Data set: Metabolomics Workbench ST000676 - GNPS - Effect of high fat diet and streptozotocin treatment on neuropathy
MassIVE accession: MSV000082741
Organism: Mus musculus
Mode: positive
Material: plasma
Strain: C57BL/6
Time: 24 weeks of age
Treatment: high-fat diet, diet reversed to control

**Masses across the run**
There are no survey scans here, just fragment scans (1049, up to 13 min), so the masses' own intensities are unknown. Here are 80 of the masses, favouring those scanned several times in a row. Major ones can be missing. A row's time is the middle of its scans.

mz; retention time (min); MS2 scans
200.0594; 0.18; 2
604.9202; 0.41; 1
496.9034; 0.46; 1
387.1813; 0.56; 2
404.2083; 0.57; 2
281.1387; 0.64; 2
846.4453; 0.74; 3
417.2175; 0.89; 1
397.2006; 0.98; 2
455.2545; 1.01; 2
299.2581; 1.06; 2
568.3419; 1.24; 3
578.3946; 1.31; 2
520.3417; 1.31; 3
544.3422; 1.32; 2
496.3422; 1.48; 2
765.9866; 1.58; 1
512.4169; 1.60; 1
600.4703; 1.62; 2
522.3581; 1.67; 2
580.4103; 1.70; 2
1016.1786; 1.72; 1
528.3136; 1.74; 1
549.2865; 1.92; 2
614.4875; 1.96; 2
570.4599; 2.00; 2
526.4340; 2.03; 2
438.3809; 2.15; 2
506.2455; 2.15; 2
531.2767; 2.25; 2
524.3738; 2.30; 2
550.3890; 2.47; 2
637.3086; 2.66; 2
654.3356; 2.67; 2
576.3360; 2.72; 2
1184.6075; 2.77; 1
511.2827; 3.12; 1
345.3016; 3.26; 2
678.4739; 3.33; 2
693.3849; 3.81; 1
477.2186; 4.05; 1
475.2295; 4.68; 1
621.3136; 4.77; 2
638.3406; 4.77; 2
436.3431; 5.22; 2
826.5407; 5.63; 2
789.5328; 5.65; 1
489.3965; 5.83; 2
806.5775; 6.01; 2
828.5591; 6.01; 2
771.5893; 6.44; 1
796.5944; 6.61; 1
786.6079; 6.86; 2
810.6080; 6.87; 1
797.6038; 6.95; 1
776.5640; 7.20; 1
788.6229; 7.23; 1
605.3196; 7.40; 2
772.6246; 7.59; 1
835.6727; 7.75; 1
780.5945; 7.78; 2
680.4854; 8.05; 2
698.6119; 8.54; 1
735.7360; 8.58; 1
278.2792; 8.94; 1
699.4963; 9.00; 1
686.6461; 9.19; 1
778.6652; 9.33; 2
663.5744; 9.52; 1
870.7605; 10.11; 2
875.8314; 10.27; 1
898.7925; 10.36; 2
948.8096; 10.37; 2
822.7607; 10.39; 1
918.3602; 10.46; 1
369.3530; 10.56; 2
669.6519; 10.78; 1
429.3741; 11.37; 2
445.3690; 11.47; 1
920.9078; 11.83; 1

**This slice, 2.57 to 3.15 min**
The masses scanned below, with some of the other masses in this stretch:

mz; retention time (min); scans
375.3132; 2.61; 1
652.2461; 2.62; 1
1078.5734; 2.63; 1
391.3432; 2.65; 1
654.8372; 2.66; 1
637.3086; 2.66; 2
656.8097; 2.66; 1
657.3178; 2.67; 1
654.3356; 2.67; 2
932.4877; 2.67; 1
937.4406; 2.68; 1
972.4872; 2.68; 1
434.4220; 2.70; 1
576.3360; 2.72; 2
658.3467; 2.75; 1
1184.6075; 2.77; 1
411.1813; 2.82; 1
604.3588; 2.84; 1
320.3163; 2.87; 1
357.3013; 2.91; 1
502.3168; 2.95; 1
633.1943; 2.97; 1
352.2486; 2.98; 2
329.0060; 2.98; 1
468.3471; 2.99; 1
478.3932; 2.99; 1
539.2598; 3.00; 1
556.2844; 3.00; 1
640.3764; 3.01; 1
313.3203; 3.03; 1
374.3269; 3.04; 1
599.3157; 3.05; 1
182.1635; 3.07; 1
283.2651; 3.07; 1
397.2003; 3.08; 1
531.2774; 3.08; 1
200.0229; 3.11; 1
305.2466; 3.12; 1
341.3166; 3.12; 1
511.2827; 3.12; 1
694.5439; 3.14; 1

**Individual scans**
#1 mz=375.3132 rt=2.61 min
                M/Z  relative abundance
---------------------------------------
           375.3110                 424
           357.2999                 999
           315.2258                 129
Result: Ion C21H43O5+, likely [M+H]+ of C21H42O5; structure open.
Candidates for C21H42O5 [M+H]+, with the chance of each:
[3-hydroxy-2,2-bis(hydroxymethyl)propyl] hexadecanoate, CCCCCCCCCCCCCCCC(=O)OCC(CO)(CO)CO (0.20)
not listed (0.80)
Annotated peaks:
375.3110 C21H43O5+ (precursor)
357.2999 C21H41O4+ (loss of H2O)

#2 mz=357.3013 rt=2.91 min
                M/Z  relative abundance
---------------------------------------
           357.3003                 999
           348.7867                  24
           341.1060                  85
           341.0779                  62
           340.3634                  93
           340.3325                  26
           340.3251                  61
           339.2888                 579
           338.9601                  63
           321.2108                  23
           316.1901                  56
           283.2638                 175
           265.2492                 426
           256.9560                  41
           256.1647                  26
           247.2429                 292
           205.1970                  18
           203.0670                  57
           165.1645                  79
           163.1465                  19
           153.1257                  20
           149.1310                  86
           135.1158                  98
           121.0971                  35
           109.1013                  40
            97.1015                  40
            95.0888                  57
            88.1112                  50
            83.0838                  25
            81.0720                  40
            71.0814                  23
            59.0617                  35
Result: Ion C21H41O4+, likely [M+H]+ of C21H40O4; structure open. A better scan would help confirm this.
Annotated peaks:
357.3003 C21H41O4+ (precursor)
339.2888 C21H39O3+ (loss of H2O)
283.2638 C18H35O2+ (loss of C3H6O2)
247.2429 C18H31+
165.1645 C12H21+
149.1310 C11H17+
135.1158 C10H15+
109.1013 C8H13+
97.1015 C7H13+

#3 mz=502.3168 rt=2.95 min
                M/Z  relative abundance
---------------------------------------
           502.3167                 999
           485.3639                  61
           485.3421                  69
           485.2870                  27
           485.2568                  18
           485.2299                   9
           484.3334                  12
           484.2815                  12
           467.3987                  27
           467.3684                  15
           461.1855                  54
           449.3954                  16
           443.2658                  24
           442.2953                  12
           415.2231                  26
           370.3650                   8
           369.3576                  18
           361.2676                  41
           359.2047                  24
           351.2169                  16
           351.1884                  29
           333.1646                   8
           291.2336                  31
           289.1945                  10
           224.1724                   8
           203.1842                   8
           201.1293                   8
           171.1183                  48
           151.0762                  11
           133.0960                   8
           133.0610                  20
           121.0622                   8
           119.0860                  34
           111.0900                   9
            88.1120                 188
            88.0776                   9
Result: Losses from the precursor: NH3 to 485.2870. Small ions: 119.0860 C9H11+, 88.1120 C5H14N+.

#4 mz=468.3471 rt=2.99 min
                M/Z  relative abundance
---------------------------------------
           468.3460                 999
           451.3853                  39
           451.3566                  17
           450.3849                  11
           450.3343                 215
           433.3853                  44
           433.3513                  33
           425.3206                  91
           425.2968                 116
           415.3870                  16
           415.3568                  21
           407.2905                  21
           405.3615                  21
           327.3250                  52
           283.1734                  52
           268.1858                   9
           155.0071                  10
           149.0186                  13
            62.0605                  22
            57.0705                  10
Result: Candidate ion formulas, none certain: C25H46N3O5+ 0.55. Top candidate: [M+H]+ of C25H45N3O5. Assuming C25H46N3O5+: fragments: 450.3343 C25H44N3O4+, 425.2968 C23H41N2O5+, 407.2905 C23H39N2O4+, 327.3250 C21H43O2+, 155.0071 C5H3N2O4+, 149.0186 C3H5N2O5+, 62.0605 C2H8NO+, 57.0705 C4H9+. Losses from the precursor: H2O to 450.3343.

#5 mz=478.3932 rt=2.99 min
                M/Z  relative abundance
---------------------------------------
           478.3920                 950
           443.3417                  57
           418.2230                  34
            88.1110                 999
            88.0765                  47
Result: Tentative composition C29H52NO4+.
Annotated peaks:
478.3920 C29H52NO4+ (precursor)
88.1110 C5H14N+
88.0765 C4H10NO+

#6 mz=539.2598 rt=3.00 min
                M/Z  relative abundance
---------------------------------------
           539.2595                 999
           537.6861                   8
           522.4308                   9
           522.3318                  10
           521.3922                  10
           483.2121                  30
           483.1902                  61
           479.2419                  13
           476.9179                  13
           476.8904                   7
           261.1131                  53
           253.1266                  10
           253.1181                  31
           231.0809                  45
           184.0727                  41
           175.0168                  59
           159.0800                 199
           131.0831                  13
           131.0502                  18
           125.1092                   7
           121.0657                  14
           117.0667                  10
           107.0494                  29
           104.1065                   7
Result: Losses from the precursor: C4H8 to 483.1902. Small ions: 121.0657 C8H9O+.

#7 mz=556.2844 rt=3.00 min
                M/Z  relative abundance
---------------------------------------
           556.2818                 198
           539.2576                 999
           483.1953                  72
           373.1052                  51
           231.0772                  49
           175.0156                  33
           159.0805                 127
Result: Candidate ion formulas, none certain: C30H39FN3O6+ 0.13; C30H42N3O5S+ 0.11.

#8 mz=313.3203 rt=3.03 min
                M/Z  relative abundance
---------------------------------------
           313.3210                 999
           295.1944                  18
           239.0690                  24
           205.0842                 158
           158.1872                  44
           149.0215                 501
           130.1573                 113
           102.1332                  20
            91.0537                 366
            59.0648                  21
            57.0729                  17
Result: Tentative composition C19H41N2O+.

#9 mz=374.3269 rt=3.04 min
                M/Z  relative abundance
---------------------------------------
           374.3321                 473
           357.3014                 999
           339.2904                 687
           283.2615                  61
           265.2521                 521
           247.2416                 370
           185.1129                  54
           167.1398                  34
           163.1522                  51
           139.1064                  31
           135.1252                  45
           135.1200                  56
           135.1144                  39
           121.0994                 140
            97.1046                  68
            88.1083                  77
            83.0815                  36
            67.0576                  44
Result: Probably MG 18:1, C21H40O4, as [M+NH4]+.
Annotated peaks:
357.3014 C21H41O4+ (loss of NH3)
339.2904 C21H39O3+ (loss of H2O + NH3)
283.2615 C18H35O2+ (loss of C3H9NO2)
265.2521 C18H33O+
247.2416 C18H31+

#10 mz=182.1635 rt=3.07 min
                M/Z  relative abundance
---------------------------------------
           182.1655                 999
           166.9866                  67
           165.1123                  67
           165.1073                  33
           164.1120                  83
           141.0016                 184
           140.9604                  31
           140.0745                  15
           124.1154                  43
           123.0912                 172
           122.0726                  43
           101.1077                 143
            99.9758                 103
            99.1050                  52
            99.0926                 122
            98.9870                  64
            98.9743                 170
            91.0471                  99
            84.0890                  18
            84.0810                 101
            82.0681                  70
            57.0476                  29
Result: Small ions: 101.1077 C5H13N2+, 84.0810 C5H10N+.

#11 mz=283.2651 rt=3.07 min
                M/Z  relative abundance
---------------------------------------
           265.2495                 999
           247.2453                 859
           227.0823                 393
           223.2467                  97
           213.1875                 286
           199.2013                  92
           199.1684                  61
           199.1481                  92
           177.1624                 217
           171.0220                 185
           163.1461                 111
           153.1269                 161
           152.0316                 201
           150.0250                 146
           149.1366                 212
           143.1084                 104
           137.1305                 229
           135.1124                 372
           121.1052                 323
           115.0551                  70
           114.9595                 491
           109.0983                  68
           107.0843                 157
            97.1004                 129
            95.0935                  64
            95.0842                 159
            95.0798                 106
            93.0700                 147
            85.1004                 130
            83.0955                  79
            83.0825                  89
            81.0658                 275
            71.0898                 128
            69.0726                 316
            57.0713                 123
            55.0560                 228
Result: The ion is C18H35O2+. Some main peaks are unassigned, so the spectrum may be mixed.

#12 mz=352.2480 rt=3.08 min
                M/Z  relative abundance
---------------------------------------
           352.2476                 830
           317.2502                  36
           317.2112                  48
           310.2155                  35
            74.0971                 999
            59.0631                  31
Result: Tentative composition C20H34NO4+. A better scan would help confirm this.
Annotated peaks:
352.2476 C20H34NO4+ (precursor)
317.2112 C20H29O3+ (loss of H2O + NH3)
74.0971 C4H12N+

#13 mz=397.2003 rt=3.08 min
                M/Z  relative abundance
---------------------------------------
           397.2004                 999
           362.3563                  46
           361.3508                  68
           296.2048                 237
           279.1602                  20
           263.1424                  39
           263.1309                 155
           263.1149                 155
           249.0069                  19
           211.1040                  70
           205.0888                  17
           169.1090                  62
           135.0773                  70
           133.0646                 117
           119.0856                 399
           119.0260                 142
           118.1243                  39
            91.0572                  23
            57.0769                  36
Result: Tentative composition C24H29O5+. A better scan would help confirm this.

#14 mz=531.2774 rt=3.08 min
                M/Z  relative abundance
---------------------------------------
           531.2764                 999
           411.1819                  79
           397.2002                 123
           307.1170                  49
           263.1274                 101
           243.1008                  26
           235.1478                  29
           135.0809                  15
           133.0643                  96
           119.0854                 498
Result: Tentative composition C33H39O6+. Another ion of the same compound would help confirm this.
Annotated peaks:
531.2764 C33H39O6+ (precursor)
411.1819 C24H27O6+
397.2002 C24H29O5+
307.1170 C16H19O6+
263.1274 C15H19O4+
243.1008 C15H15O3+
235.1478 C18H19+
133.0643 C9H9O+
119.0854 C9H11+

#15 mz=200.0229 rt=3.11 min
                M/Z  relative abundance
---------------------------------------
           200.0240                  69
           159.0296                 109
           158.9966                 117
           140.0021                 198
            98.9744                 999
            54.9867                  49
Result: Likely calcium adduct ion: CaC6H10NO4+.

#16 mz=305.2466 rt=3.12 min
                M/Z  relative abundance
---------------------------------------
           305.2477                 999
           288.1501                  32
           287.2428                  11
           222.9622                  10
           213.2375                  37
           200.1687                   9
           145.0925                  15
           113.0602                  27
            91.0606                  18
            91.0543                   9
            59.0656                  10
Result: Tentative composition C20H33O2+. A better scan would help confirm this.

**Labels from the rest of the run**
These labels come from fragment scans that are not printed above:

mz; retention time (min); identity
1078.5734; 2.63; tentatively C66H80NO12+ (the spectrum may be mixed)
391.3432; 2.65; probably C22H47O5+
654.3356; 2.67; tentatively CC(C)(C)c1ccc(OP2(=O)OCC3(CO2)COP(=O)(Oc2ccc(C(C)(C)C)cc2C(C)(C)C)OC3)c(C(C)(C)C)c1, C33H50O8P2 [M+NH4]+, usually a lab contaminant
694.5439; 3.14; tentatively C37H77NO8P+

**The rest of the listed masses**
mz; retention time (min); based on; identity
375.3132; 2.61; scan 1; probably C21H42O5 [M+H]+
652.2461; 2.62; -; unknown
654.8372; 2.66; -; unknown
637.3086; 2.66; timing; probably [M+H]+ of the molecule that gives 654.3356 (C33H50O8P2), usually a lab contaminant
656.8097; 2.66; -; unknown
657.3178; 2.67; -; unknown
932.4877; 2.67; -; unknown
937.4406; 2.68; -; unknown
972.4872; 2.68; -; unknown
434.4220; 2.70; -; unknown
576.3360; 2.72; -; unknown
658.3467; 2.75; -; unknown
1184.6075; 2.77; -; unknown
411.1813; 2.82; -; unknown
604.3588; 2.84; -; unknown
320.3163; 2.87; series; probably an ethoxylated polymer, one of a series 44.026 Da apart in neutral mass
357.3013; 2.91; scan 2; probably C21H40O4 [M+H]+
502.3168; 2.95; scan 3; unknown
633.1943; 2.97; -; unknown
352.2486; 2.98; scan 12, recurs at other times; tentatively C20H34NO4+ (perhaps background, or a peak's tail)
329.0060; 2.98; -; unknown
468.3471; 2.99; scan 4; unknown
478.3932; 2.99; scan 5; tentatively C29H52NO4+
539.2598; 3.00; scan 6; unknown
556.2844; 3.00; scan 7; unknown
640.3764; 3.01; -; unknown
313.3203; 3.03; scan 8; tentatively C19H41N2O+
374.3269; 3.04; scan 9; likely MG 18:1, C21H40O4 [M+NH4]+
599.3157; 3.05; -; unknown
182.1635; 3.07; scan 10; unknown
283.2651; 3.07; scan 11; probably C18H35O2+ (the spectrum may be mixed)
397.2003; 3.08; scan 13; tentatively C24H29O5+
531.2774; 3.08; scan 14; tentatively C33H39O6+
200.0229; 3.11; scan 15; probably a calcium adduct ion
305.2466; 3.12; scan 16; tentatively C20H33O2+
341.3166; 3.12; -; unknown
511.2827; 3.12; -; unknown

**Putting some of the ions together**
- At 2.67 min, 2 masses probably come from one molecule, tentatively CC(C)(C)c1ccc(OP2(=O)OCC3(CO2)COP(=O)(Oc2ccc(C(C)(C)C)cc2C(C)(C)C)OC3)c(C(C)(C)C)c1 (C33H50O8P2), usually a lab contaminant: 654.3356 [M+NH4]+ and 637.3086 [M+H]+.